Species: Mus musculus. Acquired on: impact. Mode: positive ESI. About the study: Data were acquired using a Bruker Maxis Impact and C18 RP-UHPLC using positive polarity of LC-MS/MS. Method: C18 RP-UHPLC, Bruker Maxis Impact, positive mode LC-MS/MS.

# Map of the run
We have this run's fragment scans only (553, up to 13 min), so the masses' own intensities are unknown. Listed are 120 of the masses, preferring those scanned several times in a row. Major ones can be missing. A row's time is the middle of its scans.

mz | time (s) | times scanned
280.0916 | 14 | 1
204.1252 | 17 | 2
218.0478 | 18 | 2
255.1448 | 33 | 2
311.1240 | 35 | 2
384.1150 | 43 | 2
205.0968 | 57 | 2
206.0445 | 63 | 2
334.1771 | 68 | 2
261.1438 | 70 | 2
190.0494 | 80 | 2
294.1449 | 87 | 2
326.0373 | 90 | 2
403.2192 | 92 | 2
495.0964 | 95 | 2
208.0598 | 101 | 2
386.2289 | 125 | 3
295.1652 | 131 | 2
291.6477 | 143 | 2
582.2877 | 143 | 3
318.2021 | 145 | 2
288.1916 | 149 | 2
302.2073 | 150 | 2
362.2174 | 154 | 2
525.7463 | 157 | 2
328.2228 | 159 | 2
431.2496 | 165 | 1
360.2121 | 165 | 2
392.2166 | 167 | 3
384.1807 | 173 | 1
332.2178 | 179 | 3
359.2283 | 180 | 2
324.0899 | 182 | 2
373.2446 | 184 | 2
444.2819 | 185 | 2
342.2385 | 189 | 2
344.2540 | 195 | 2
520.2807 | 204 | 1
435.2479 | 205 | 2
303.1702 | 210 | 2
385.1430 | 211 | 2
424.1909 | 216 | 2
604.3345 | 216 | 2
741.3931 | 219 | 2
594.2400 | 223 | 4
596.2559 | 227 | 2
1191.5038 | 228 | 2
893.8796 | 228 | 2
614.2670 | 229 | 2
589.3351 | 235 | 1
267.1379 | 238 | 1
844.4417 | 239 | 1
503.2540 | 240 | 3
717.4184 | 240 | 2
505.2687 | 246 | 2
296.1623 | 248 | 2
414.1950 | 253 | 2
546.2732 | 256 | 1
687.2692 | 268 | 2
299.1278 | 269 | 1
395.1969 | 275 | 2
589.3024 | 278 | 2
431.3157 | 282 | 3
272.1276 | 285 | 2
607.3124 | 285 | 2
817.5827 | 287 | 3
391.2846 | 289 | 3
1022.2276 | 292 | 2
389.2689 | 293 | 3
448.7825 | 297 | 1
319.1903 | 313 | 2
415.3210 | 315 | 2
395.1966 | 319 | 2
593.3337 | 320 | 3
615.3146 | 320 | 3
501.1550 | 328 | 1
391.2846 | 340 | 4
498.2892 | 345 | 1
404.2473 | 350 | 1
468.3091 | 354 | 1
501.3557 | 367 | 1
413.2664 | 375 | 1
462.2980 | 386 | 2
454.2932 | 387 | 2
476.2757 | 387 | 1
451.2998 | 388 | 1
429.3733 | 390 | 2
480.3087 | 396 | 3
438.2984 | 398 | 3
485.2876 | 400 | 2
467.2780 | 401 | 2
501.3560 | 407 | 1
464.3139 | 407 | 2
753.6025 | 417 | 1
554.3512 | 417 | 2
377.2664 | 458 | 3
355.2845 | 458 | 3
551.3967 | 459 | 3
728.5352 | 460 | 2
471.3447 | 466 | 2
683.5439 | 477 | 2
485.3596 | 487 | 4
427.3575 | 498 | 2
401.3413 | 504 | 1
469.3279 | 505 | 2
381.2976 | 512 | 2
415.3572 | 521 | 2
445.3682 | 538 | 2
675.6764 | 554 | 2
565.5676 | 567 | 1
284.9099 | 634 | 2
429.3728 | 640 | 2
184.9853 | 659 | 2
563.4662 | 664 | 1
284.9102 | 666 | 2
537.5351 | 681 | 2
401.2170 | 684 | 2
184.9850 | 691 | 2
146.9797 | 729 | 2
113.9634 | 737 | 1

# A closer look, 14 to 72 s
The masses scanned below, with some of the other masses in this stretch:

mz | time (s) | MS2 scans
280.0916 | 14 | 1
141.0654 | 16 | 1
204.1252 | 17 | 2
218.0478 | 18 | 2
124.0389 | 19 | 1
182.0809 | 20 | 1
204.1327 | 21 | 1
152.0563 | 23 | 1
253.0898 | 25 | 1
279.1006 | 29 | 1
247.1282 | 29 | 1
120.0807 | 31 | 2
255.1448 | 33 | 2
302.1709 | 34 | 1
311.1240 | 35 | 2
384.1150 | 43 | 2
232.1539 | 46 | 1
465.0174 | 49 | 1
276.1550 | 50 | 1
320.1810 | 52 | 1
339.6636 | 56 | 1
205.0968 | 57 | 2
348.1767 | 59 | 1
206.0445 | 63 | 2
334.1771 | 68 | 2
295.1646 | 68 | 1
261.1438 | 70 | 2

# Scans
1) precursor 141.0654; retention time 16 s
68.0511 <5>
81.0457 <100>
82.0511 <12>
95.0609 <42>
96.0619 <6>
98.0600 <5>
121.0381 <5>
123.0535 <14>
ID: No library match. No confident formula. Neutral losses: H2O to 123.0535, CH2O2 to 95.0609. Small ions: 95.0609 C5H7N2+.

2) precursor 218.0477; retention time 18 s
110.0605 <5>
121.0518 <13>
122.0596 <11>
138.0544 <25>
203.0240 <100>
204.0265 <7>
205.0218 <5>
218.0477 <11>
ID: Likely formula C8H11NO4S ([M+H]+, ion C8H12NO4S+).
Structure candidates for C8H11NO4S [M+H]+, most likely first: 4-amino-5-methoxy-2-methylbenzenesulfonic acid, COc1cc(S(=O)(=O)O)c(C)cc1N 28%; 4-methoxy-3-(methylamino)benzenesulfonic acid, CNc1cc(S(=O)(=O)O)ccc1OC 8%; other 64%
Peaks: 218.0477 precursor; 203.0240 C7H9NO4S+•; 138.0544 C7H8NO2+; 122.0596 C7H8NO+; 121.0518 C7H7NO+•; 110.0605 C6H8NO+

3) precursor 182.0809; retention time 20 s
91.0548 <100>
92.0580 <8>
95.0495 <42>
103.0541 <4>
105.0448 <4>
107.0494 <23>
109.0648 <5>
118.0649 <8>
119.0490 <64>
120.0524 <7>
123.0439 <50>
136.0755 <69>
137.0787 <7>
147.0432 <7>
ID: Level 2: Tyrosine | C9H11NO3 | [M+H]+ | NC(Cc1ccc(O)cc1)C(=O)O.
Peaks: 147.0432 C9H7O2+; 136.0755 C8H10NO+ tyrosine immonium; 123.0439 C7H7O2+; 119.0490 C8H7O+; 118.0649 C8H8N+; 109.0648 C7H9O+ (piece *Cc1ccc(O)cc1); 107.0494 C7H7O+ hydroxybenzyl; 103.0541 C8H7+; 95.0495 C6H7O+ (piece *c1ccc(O)cc1); 91.0548 C7H7+ benzyl/tropylium

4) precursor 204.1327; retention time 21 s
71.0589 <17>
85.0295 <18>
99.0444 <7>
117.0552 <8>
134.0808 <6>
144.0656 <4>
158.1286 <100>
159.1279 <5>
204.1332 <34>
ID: Ion formula probably C8H18N3O3+.
Peaks: 204.1332 precursor; 158.1286 C7H16N3O+; 144.0656 C6H10NO3+; 134.0808 C5H12NO3+; 117.0552 C5H9O3+; 99.0444 C5H7O2+

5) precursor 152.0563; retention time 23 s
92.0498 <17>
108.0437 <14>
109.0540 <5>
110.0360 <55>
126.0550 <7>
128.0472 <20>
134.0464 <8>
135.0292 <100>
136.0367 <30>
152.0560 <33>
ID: Composition C5H6N5O+; not identified further. A better scan would help confirm this.

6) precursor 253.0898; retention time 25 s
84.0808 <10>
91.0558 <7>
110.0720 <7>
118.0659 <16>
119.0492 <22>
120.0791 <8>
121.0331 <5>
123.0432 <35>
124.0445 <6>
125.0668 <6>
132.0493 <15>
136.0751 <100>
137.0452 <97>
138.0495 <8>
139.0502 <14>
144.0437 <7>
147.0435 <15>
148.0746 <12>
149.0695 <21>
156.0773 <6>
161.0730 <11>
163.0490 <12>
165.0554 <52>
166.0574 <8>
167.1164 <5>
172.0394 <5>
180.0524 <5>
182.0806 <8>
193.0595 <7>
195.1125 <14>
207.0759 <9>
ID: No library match. No confident formula. Small ions: 139.0502 C6H7N2O2+.

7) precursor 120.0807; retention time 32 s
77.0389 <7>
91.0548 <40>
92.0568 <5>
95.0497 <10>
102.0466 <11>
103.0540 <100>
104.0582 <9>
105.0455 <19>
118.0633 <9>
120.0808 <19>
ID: Composition C8H10N+; not identified further.
Peaks: 120.0808 precursor; 103.0540 C8H7+; 102.0466 C8H6+•; 91.0548 C7H7+; 77.0389 C6H5+

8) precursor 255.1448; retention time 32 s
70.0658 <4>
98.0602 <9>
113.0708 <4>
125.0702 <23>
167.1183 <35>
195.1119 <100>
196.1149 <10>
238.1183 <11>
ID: Composition C11H19N4O3+; not identified further.
Structure candidates for C11H18N4O3 [M+H]+, most likely first: NC(O)=NCCCC1NC(=O)C2CCCN2C1=O (in silico) 12%; other 88%
Peaks: 238.1183 C11H16N3O3+; 195.1119 C10H15N2O2+; 167.1183 C9H15N2O+; 125.0702 C6H9N2O+; 113.0708 C5H9N2O+; 98.0602 C5H8NO+; 70.0658 C4H8N+

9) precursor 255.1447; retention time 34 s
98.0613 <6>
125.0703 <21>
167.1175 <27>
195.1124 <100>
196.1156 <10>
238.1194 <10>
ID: Composition C11H19N4O3+; not identified further.
Structure candidates for C11H18N4O3 [M+H]+, most likely first: NC(O)=NCCCC1NC(=O)C2CCCN2C1=O (in silico) 12%; other 88%
Peaks: 195.1124 C10H15N2O2+; 167.1175 C9H15N2O+; 125.0703 C6H9N2O+

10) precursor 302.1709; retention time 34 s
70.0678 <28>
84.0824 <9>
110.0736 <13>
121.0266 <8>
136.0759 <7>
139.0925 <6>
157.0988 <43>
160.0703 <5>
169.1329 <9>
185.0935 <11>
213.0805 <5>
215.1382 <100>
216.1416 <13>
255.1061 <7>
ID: Composition C13H24N3O5+; not identified further. Another ion of the same compound would help confirm this.
Peaks: 215.1382 C10H19N2O3+; 185.0935 C11H11N3+•; 169.1329 C9H17N2O+; 136.0759 C8H10NO+

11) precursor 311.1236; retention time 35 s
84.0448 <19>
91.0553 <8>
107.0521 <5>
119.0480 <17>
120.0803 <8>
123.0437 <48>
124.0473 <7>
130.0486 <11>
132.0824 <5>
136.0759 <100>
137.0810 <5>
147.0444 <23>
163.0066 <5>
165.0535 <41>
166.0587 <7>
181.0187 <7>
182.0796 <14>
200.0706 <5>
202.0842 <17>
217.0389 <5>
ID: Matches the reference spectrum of Glutamyltyrosine. Formula C14H18N2O6, ion [M+H]+, structure NC(CCC(=O)NC(Cc1ccc(O)cc1)C(=O)O)C(=O)O.
Peaks: 200.0706 C12H10NO2+; 165.0535 C9H9O3+ (piece *C(Cc1ccc(O)cc1)C(=O)O); 147.0444 C9H7O2+; 136.0759 C8H10NO+ tyrosine immonium; 123.0437 C7H7O2+; 119.0480 C8H7O+; 84.0448 C4H6NO+

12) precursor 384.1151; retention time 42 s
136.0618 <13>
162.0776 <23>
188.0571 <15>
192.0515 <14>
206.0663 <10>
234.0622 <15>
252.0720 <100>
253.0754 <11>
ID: [M+H]+, C14H17N5O8, O=C(O)CC(Nc1ncnc2c1ncn2C1OC(CO)C(O)C1O)C(=O)O, S-N6-succinyladenosine [level 2].
Peaks: 252.0720 C9H10N5O4+ (piece *n1cnc2c(NC(CC(=O)O)C(=O)O)ncnc21); 234.0622 C9H8N5O3+; 192.0515 C7H6N5O2+; 188.0571 C8H6N5O+; 162.0776 C7H8N5+; 136.0618 C5H6N5+ protonated adenine

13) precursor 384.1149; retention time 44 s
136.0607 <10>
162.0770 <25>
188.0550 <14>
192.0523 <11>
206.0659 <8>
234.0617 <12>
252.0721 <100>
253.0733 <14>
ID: S-N6-succinyladenosine, C14H17N5O8, [M+H]+, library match (level 2). SMILES O=C(O)CC(Nc1ncnc2c1ncn2C1OC(CO)C(O)C1O)C(=O)O.
Peaks: 252.0721 C9H10N5O4+ (piece *n1cnc2c(NC(CC(=O)O)C(=O)O)ncnc21); 234.0617 C9H8N5O3+; 206.0659 C7H12NO6+; 188.0550 C7H10NO5+; 162.0770 C7H8N5+

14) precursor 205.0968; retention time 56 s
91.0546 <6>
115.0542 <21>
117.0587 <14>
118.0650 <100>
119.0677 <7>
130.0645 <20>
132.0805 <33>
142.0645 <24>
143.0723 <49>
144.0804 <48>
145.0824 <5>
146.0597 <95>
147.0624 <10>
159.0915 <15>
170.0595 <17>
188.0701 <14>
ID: [M+H]+, C11H12N2O2, [nH]1cc(CC(N)C(=O)O)c2ccccc12, Tryptophan [level 2].
Peaks: 188.0701 C11H10NO2+; 170.0595 C11H8NO+; 159.0915 C10H11N2+ tryptophan immonium; 146.0597 C9H8NO+; 144.0804 C10H10N+; 143.0723 C10H9N+•; 142.0645 C10H8N+; 132.0805 C9H10N+ (piece *Cc1c[nH]c2ccccc12); 130.0645 C9H8N+ indolylmethyl (quinolinium); 118.0650 C8H8N+ (piece *c1c[nH]c2ccccc12); 115.0542 C9H7+; 91.0546 C7H7+

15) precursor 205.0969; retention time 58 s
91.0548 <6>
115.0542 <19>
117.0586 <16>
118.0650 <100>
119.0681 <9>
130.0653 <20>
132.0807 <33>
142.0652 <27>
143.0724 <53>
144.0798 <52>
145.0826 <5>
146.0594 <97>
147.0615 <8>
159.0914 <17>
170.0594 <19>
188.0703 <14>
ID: C11H12N2O2, seen as [M+H]+. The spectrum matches Tryptophan, NC(Cc1c[nH]c2ccccc12)C(=O)O (MSI level 2).
Peaks: 188.0703 C11H10NO2+; 170.0594 C11H8NO+; 159.0914 C10H11N2+ tryptophan immonium; 146.0594 C9H8NO+; 144.0798 C10H10N+; 143.0724 C10H9N+•; 142.0652 C10H8N+; 132.0807 C9H10N+ (piece *Cc1c[nH]c2ccccc12); 130.0653 C9H8N+ indolylmethyl (quinolinium); 118.0650 C8H8N+ (piece *c1c[nH]c2ccccc12); 115.0542 C9H7+; 91.0548 C7H7+

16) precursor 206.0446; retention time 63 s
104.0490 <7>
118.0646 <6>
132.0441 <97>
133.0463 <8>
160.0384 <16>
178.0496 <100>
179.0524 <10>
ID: xanthurenic acid, C10H7NO4, [M+H]+, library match (level 2). SMILES c1cc(O)c2nc(C(=O)O)cc(O)c2c1.
Peaks: 178.0496 C9H8NO3+; 160.0384 C9H6NO2+; 132.0441 C8H6NO+; 104.0490 C7H6N+

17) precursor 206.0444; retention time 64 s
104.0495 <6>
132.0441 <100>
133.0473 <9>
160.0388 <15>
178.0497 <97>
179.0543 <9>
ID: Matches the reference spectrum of xanthurenic acid. Formula C10H7NO4, ion [M+H]+, structure O=C(O)c1cc(O)c2cccc(O)c2n1.
Peaks: 178.0497 C9H8NO3+; 160.0388 C9H6NO2+; 132.0441 C8H6NO+; 104.0495 C7H6N+

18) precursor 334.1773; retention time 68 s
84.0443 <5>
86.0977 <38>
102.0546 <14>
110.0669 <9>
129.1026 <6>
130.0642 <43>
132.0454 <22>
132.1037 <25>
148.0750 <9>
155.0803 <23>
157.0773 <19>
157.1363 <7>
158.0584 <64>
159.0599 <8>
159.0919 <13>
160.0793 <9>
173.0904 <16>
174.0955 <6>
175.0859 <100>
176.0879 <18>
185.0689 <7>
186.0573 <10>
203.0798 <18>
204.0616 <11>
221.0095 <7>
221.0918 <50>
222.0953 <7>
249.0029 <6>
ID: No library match. No confident formula. Small ions: 159.0919 C10H11N2+, 130.0642 C9H8N+, 129.1026 C6H13N2O+, 102.0546 C4H8NO2+, 84.0443 C4H6NO+. Possible markers: 130.0642 (indole methylene).

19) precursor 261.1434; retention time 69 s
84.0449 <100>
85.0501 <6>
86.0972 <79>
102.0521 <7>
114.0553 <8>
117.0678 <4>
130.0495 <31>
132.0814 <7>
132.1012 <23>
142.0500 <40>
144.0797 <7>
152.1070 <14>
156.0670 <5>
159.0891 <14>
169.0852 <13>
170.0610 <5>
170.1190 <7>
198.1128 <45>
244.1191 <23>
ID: [M+H]+ of C11H20N2O5: gamma-Glutamylleucine, CC(C)CC(NC(=O)CCC(N)C(=O)O)C(=O)O, or an isomer much like it.
Structure candidates for C11H20N2O5 [M+H]+, most likely first: gamma-Glutamylleucine, CC(C)CC(NC(=O)CCC(N)C(=O)O)C(=O)O 47%; gamma-Glu-Ile, CCC(C)C(NC(=O)CCC(N)C(=O)O)C(=O)O 5%; CC(C)CC(NC(CCC(N)=O)C(=O)O)C(=O)O 4%; Glu-Leu, CC(C)CC(NC(=O)C(N)CCC(=O)O)C(=O)O 3%; other 41%
Peaks: 198.1128 C10H16NO3+; 169.0852 C9H13O3+; 152.1070 C9H14NO+; 144.0797 C10H10N+; 142.0500 C6H8NO3+; 132.1012 C6H14NO2+; 132.0814 C9H10N+; 130.0495 C5H8NO3+; 114.0553 C5H8NO2+; 86.0972 C5H12N+; 84.0449 C4H6NO+

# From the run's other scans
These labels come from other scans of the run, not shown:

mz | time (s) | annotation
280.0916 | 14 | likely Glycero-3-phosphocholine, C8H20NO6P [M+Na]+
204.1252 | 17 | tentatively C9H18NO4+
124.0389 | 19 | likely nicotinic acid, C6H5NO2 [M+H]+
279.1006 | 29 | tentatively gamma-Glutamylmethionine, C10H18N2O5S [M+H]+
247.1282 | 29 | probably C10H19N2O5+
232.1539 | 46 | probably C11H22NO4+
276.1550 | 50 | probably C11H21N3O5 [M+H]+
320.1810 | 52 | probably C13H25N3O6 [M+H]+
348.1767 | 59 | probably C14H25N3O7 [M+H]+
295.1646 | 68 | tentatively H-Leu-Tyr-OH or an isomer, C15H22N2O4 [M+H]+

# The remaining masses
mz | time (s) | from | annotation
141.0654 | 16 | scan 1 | unassigned
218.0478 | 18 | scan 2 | probably C8H11NO4S [M+H]+
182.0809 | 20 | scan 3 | putatively Tyrosine, C9H11NO3 [M+H]+
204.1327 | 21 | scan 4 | tentatively C8H18N3O3+
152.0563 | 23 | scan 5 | probably C5H6N5O+
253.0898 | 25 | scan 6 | unassigned
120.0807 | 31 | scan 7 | C8H10N+
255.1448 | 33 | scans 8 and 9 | C11H19N4O3+
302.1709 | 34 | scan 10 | probably C13H24N3O5+
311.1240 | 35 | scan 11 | putatively Glutamyltyrosine, C14H18N2O6 [M+H]+
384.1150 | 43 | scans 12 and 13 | putatively S-N6-succinyladenosine, C14H17N5O8 [M+H]+
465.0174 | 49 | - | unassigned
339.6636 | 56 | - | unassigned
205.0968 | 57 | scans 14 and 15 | putatively Tryptophan, C11H12N2O2 [M+H]+
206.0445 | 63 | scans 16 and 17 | putatively xanthurenic acid, C10H7NO4 [M+H]+
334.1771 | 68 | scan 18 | unassigned
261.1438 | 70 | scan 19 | gamma-Glutamylleucine or an isomer, C11H20N2O5 [M+H]+